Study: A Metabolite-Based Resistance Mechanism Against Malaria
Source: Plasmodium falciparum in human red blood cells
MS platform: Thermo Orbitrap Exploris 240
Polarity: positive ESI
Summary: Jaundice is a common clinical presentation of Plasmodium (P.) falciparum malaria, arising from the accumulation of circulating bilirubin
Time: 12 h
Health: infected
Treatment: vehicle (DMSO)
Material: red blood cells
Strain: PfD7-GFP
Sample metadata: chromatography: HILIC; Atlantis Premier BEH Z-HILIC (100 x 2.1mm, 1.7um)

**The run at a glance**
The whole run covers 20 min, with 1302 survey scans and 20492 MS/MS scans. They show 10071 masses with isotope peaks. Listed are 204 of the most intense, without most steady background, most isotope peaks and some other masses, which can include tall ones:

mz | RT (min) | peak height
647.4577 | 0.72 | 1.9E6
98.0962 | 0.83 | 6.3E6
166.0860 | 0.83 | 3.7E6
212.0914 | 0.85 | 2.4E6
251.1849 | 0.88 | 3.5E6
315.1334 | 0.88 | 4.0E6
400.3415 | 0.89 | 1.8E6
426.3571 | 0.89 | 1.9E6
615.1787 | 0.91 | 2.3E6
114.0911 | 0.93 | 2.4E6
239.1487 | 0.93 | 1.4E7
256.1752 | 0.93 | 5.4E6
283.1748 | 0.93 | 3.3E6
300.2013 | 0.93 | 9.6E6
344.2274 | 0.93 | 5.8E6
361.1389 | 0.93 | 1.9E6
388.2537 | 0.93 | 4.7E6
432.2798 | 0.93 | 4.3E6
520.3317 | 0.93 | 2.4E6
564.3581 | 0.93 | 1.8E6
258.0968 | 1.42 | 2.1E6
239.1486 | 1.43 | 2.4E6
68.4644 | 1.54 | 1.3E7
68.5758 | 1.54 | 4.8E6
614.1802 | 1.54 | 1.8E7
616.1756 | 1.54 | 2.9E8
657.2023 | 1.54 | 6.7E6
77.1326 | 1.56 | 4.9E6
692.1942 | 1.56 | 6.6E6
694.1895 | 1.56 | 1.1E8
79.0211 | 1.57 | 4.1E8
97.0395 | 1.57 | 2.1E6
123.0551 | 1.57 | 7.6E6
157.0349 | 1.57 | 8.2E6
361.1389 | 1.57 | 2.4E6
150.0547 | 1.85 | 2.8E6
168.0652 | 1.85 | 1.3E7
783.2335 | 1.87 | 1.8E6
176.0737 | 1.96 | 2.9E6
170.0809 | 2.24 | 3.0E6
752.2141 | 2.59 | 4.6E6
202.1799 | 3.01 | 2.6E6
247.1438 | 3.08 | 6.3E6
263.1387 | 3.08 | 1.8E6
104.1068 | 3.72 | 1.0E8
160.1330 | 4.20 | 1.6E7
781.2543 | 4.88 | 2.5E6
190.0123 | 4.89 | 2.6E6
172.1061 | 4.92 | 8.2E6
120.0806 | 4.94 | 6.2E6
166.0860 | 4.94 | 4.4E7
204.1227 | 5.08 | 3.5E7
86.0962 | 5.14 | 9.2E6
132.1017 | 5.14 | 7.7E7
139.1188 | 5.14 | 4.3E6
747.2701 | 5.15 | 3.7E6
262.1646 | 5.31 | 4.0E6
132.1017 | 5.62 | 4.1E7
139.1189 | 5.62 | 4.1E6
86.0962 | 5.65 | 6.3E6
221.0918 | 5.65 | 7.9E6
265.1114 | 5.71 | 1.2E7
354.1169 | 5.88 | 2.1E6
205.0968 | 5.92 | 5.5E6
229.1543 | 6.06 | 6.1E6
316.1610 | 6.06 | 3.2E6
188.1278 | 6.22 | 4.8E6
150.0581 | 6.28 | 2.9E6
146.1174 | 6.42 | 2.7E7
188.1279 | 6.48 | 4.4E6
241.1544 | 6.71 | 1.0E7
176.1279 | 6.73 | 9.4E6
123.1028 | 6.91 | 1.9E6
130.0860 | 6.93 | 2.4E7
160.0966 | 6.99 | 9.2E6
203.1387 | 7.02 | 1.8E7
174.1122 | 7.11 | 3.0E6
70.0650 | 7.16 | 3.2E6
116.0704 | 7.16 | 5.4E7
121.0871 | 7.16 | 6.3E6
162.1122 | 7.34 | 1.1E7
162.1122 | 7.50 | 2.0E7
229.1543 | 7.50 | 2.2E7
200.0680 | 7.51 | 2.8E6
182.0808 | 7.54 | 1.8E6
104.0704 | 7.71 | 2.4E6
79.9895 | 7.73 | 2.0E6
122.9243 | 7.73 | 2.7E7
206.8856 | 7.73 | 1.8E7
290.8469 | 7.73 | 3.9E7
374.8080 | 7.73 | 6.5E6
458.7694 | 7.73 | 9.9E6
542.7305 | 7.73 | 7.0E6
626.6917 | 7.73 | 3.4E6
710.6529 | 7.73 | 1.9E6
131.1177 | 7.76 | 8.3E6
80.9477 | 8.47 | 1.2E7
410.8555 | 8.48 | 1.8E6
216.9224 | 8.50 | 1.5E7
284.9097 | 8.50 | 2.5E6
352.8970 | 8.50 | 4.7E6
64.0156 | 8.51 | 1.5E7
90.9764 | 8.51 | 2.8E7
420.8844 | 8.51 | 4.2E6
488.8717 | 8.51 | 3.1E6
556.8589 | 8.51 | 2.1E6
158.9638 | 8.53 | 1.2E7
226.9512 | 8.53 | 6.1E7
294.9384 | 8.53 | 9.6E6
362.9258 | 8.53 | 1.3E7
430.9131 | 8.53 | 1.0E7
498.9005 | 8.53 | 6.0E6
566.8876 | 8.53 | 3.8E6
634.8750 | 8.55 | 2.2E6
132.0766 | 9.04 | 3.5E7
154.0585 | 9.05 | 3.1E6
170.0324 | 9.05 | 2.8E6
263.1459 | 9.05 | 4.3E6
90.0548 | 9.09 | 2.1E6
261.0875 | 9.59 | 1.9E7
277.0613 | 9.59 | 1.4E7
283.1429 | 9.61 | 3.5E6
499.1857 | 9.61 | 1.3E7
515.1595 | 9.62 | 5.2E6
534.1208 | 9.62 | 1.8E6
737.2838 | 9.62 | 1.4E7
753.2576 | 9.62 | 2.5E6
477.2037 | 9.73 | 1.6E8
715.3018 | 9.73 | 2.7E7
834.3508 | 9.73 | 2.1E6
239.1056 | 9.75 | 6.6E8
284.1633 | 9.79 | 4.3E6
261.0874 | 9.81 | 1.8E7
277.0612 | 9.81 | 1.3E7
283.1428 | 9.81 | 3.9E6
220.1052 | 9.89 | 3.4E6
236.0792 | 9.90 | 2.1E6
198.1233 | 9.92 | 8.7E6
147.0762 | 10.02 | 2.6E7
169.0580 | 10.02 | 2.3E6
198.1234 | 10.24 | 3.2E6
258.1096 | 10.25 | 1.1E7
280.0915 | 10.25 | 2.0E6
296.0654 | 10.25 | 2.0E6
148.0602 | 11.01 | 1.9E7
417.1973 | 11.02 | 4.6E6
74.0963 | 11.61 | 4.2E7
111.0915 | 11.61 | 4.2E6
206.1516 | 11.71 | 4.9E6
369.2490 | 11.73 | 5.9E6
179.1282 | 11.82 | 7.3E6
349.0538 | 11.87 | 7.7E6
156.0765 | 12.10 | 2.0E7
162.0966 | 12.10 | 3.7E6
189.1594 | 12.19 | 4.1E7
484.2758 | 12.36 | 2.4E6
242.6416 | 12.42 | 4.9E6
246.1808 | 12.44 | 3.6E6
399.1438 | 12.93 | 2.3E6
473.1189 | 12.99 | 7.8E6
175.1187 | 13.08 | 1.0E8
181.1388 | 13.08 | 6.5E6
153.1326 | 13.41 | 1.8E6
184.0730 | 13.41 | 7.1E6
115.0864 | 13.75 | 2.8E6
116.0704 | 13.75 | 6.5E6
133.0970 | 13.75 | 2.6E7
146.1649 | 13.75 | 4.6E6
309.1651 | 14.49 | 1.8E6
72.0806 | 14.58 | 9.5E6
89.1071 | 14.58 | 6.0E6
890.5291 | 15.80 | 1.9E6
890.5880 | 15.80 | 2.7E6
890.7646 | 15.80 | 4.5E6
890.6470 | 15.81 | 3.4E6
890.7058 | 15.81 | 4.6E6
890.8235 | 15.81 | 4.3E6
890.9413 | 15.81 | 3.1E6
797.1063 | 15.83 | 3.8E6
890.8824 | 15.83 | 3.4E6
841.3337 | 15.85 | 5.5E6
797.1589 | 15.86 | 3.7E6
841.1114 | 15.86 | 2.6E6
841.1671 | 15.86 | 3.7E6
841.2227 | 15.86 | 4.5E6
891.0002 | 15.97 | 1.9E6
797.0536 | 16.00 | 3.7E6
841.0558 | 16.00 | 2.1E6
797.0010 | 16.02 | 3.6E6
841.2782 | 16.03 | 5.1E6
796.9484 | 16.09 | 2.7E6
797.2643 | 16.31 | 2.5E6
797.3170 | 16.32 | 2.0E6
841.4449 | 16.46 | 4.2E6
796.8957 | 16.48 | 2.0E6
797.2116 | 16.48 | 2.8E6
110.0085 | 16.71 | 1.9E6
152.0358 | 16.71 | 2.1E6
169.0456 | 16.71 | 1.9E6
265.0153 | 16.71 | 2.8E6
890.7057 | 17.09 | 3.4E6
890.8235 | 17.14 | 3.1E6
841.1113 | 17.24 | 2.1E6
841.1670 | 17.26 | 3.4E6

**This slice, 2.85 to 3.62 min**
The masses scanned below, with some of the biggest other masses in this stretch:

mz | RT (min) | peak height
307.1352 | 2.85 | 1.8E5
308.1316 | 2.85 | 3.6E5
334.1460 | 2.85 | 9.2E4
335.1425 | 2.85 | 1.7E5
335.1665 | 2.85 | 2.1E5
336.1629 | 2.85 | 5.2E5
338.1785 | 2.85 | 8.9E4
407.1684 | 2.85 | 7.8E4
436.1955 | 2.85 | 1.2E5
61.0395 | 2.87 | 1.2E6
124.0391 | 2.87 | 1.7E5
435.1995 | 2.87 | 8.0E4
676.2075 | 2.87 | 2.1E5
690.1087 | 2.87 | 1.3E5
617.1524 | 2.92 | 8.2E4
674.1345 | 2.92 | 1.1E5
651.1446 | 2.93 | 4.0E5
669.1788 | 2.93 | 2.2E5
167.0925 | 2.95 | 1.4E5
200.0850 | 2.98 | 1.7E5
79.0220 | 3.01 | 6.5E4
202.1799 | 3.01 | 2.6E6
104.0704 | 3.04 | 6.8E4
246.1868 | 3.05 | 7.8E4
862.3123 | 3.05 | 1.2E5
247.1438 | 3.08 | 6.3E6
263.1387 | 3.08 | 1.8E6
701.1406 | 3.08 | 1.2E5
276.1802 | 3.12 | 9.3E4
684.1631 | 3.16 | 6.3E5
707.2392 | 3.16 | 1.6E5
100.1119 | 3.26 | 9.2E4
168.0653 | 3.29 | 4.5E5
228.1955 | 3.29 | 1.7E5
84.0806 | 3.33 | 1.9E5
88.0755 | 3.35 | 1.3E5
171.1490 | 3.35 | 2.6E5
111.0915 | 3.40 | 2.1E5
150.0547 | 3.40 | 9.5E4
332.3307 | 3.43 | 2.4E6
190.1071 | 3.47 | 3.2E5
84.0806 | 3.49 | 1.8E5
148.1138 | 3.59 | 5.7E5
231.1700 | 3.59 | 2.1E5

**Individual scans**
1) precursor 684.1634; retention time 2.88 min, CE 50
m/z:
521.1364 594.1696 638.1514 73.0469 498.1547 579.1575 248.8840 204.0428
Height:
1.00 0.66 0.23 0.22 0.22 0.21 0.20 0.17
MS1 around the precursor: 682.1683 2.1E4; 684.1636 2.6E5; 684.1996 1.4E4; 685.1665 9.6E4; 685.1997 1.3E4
Reads as siloxane background ion. This scan alone may not settle the call. Estimated probability 0.93.

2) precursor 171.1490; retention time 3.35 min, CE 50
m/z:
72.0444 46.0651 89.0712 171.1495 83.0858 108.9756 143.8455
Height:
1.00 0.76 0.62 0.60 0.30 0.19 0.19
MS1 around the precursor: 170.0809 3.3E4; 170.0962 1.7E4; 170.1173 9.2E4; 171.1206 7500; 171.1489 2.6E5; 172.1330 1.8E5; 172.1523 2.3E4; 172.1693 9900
C9H18N2O, seen as [M+H]+; assigned to 3-Cyclohexyl-1,1-dimethylurea, CN(C)C(=O)NC1CCCCC1. Estimated probability 0.90. Class: Organic carbonic acids and derivatives.
Chance of each structure for C9H18N2O [M+H]+:
3-Cyclohexyl-1,1-dimethylurea, CN(C)C(=O)NC1CCCCC1 (90%)
something else (10%)
Peak formulas, by exact mass:
46.0651 = C2H8N+
72.0444 = C3H6NO+ (C6H13N lost)
83.0858 = C6H11+ (piece *C1CCCCC1)
89.0712 = C3H9N2O+ (C6H10 lost)
171.1495 = C9H19N2O+ precursor

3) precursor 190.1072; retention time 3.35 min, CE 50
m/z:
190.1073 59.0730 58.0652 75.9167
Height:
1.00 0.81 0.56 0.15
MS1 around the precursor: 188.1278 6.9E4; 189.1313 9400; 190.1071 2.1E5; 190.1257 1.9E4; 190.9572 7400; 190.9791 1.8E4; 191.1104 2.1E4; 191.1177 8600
Composition C8H16NO4+; not identified further. Estimated probability 0.94.
Peak formulas, by exact mass:
58.0652 = C3H8N+
190.1073 = C8H16NO4+ precursor

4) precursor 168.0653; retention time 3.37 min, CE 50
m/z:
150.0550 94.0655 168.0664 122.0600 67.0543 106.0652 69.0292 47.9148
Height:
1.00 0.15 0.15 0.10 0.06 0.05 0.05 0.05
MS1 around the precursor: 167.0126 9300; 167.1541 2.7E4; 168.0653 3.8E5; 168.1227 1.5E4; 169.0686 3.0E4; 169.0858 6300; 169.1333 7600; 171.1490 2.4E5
C8H10NO3+; most likely C8H9NO3 as [M+H]+. No structure assigned. Estimated probability 1.00.
Chance of each structure for C8H9NO3 [M+H]+:
Pyridoxal, Cc1ncc(CO)c(C=O)c1O (15%)
something else (85%)
Peak formulas, by exact mass:
67.0543 = C5H7+
94.0655 = C6H8N+ (C2H2O3 lost)
106.0652 = C7H8N+ (CH2O3 lost)
122.0600 = C7H8NO+ (CH2O2 lost)
150.0550 = C8H8NO2+ (H2O lost)
168.0664 = C8H10NO3+ precursor

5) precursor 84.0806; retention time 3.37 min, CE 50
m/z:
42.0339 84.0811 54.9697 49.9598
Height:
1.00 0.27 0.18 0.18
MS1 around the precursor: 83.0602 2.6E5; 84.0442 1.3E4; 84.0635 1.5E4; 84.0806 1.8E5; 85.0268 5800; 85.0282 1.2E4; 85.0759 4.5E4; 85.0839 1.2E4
Composition C5H10N+; not identified further. May be an in-source fragment. Estimated probability 1.00.
Peak formulas, by exact mass:
42.0339 = C2H4N+ (C3H6 lost)
84.0811 = C5H10N+ precursor

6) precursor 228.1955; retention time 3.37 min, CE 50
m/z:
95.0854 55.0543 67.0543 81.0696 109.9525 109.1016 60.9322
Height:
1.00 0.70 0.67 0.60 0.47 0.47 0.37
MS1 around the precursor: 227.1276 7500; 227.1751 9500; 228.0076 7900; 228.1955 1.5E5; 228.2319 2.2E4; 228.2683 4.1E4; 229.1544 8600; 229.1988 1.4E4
Composition C13H26NO2+; not identified further. Estimated probability 1.00.
Peak formulas, by exact mass:
55.0543 = C4H7+
67.0543 = C5H7+
81.0696 = C6H9+
95.0854 = C7H11+
109.1016 = C8H13+

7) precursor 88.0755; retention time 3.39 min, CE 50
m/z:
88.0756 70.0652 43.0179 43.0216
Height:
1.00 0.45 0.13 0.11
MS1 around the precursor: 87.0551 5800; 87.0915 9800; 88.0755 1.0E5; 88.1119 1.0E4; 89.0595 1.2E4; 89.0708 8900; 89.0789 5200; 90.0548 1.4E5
C4H10NO+; most likely C4H9NO as [M+H]+. No structure assigned. Estimated probability 0.99.
Chance of each structure for C4H9NO [M+H]+:
3-aminobutan-2-one, CC(=O)C(C)N (12%)
3-methylazetidin-3-ol, CC1(O)CNC1 (3%)
something else (85%)
Peak formulas, by exact mass:
43.0179 = C2H3O+ (C2H7N lost)
70.0652 = C4H8N+ (H2O lost)
88.0756 = C4H10NO+ precursor

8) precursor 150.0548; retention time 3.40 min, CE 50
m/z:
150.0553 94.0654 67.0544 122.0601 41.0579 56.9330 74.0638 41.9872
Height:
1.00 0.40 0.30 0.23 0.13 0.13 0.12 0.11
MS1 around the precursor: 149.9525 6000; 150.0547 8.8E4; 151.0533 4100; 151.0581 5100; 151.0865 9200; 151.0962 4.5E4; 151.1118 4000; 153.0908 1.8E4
Composition C8H8NO2+; not identified further. Estimated probability 1.00.
Peak formulas, by exact mass:
67.0544 = C5H7+ (C3HNO2 lost)
94.0654 = C6H8N+ (C2O2 lost)
122.0601 = C7H8NO+ (CO lost)
150.0553 = C8H8NO2+ precursor

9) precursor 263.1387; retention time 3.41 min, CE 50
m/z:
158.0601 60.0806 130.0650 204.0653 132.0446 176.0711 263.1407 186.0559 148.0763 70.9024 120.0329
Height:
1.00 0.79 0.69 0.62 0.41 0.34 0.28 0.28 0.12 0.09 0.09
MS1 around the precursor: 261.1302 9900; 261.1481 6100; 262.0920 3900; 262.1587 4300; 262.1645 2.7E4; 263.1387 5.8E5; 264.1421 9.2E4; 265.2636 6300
Composition C14H19N2O3+; not identified further. Estimated probability 1.00.
Peak formulas, by exact mass:
60.0806 = C3H10N+
130.0650 = C9H8N+
132.0446 = C8H6NO+
148.0763 = C9H10NO+
158.0601 = C10H8NO+
176.0711 = C10H10NO2+ (C4H9NO lost)
204.0653 = C11H10NO3+ (C3H9N lost)
263.1407 = C14H19N2O3+ precursor

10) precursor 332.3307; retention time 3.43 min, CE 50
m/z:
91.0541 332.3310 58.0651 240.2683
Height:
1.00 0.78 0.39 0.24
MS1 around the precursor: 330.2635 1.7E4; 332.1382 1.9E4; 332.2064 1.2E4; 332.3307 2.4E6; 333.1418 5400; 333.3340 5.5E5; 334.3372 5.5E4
Benzyl-dimethyl-tetradecylammonium, CCCCCCCCCCCCCC[N+](C)(C)Cc1ccccc1 or a close isomer (C23H42N, [M]+). Estimated probability 0.97.
Peak formulas, by exact mass:
58.0651 = C3H8N+
91.0541 = C7H7+
240.2683 = C16H34N+ (C7H8 lost)
332.3310 = C23H42N+ precursor

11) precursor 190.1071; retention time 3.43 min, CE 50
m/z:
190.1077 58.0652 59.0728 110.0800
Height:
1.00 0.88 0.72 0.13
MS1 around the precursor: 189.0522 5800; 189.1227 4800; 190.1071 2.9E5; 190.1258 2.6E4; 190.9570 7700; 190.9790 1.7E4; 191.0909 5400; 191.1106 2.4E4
Composition C8H16NO4+; not identified further. Estimated probability 0.99.
Peak formulas, by exact mass:
58.0652 = C3H8N+
190.1077 = C8H16NO4+ precursor

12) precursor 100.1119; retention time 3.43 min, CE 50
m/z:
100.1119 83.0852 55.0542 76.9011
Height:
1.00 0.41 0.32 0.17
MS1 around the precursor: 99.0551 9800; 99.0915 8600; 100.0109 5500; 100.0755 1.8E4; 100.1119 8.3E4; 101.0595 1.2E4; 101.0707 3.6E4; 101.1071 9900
Composition C6H14N+; not identified further. Estimated probability 1.00.
Peak formulas, by exact mass:
55.0542 = C4H7+ (C2H7N lost)
83.0852 = C6H11+ (NH3 lost)
100.1119 = C6H14N+ precursor

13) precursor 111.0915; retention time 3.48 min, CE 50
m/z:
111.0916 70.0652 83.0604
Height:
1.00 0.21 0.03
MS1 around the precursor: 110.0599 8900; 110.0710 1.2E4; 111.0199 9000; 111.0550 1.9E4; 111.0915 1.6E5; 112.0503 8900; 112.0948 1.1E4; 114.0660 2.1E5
Composition C6H11N2+; not identified further. Estimated probability 1.00.
Peak formulas, by exact mass:
70.0652 = C4H8N+ (C2H3N lost)
83.0604 = C4H7N2+ (C2H4 lost)
111.0916 = C6H11N2+ precursor

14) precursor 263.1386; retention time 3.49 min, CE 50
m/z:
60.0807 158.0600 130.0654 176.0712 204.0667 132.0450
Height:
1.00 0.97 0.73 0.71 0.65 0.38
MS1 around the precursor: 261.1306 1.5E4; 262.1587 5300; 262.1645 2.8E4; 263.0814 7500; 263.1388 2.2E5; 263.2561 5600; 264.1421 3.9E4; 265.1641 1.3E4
Composition C14H19N2O3+; not identified further. Estimated probability 1.00.
Peak formulas, by exact mass:
60.0807 = C3H10N+
130.0654 = C9H8N+
132.0450 = C8H6NO+
158.0600 = C10H8NO+
176.0712 = C10H10NO2+ (C4H9NO lost)

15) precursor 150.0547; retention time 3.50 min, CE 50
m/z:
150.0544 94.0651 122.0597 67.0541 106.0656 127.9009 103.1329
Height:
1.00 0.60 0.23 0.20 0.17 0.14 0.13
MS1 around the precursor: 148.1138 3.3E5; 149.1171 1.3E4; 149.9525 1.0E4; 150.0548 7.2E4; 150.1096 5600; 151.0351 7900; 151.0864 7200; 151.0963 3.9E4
Composition C8H8NO2+; not identified further. Estimated probability 1.00. Class: Pyridines and derivatives.
Peak formulas, by exact mass:
67.0541 = C5H7+ (C3HNO2 lost)
94.0651 = C6H8N+ (C2O2 lost)
106.0656 = C7H8N+ (CO2 lost)
122.0597 = C7H8NO+ (CO lost)
150.0544 = C8H8NO2+ precursor

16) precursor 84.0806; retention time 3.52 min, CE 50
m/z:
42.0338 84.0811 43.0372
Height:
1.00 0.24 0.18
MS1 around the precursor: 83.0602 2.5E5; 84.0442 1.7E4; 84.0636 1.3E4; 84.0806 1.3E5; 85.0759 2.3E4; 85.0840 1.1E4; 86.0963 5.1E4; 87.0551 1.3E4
Composition C5H10N+; not identified further. May be an in-source fragment. Estimated probability 0.98.
Peak formulas, by exact mass:
42.0338 = C2H4N+ (C3H6 lost)
84.0811 = C5H10N+ precursor

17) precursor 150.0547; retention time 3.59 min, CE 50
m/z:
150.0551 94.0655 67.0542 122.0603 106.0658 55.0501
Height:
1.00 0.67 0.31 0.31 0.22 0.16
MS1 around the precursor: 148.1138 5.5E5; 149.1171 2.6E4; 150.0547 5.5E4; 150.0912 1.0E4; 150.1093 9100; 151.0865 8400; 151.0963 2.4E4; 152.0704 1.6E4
Composition C8H8NO2+; not identified further. Estimated probability 1.00.
Chance of each structure for C8H9NO3 [M+H-H2O]+:
Pyridoxal, Cc1ncc(CO)c(C=O)c1O (18%)
something else (82%)
Peak formulas, by exact mass:
67.0542 = C5H7+ (C3HNO2 lost)
94.0655 = C6H8N+ (C2O2 lost)
106.0658 = C7H8N+ (CO2 lost)
122.0603 = C7H8NO+ (CO lost)
150.0551 = C8H8NO2+ precursor

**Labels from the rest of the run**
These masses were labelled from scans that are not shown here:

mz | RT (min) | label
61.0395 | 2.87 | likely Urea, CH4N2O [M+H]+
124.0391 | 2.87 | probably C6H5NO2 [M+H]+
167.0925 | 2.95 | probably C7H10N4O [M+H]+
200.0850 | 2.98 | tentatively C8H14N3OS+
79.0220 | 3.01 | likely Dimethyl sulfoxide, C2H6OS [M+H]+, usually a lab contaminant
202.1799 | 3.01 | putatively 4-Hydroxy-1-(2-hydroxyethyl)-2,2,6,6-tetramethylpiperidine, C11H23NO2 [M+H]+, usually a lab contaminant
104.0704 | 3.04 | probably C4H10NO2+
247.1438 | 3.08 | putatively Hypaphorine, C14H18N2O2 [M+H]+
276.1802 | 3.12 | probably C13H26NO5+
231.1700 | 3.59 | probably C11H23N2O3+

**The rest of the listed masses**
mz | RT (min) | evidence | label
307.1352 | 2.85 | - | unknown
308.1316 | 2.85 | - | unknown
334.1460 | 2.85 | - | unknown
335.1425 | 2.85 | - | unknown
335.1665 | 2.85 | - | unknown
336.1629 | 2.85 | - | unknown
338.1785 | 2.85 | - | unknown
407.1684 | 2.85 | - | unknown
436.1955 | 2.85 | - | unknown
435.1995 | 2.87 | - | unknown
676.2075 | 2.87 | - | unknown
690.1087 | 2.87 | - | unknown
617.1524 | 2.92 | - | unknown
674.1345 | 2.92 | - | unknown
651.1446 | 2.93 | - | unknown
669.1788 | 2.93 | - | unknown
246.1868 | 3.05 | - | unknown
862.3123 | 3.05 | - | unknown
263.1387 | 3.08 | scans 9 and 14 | C14H19N2O3+
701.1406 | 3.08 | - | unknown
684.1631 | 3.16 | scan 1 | probably a siloxane background ion
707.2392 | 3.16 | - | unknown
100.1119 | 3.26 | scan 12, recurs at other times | C6H14N+ (perhaps background, or a peak's tail)
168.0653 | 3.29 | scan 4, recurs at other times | probably C8H9NO3 [M+H]+ (perhaps background, or a peak's tail)
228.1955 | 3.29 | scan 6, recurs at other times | C13H26NO2+ (perhaps background, or a peak's tail)
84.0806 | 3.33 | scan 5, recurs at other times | C5H10N+ (perhaps background, or a peak's tail)
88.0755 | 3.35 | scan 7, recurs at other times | probably C4H9NO [M+H]+ (perhaps background, or a peak's tail)
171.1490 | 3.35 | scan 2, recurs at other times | 3-Cyclohexyl-1,1-dimethylurea, C9H18N2O [M+H]+ (perhaps background, or a peak's tail)
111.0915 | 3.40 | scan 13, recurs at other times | C6H11N2+ (perhaps background, or a peak's tail)
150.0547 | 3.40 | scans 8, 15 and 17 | C8H8NO2+
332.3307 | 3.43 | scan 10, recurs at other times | Benzyl-dimethyl-tetradecylammonium or an isomer, C23H42N [M]+, usually a lab contaminant (perhaps background, or a peak's tail)
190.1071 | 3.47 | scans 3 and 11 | C8H16NO4+
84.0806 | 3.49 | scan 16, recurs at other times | C5H10N+ (perhaps background, or a peak's tail)
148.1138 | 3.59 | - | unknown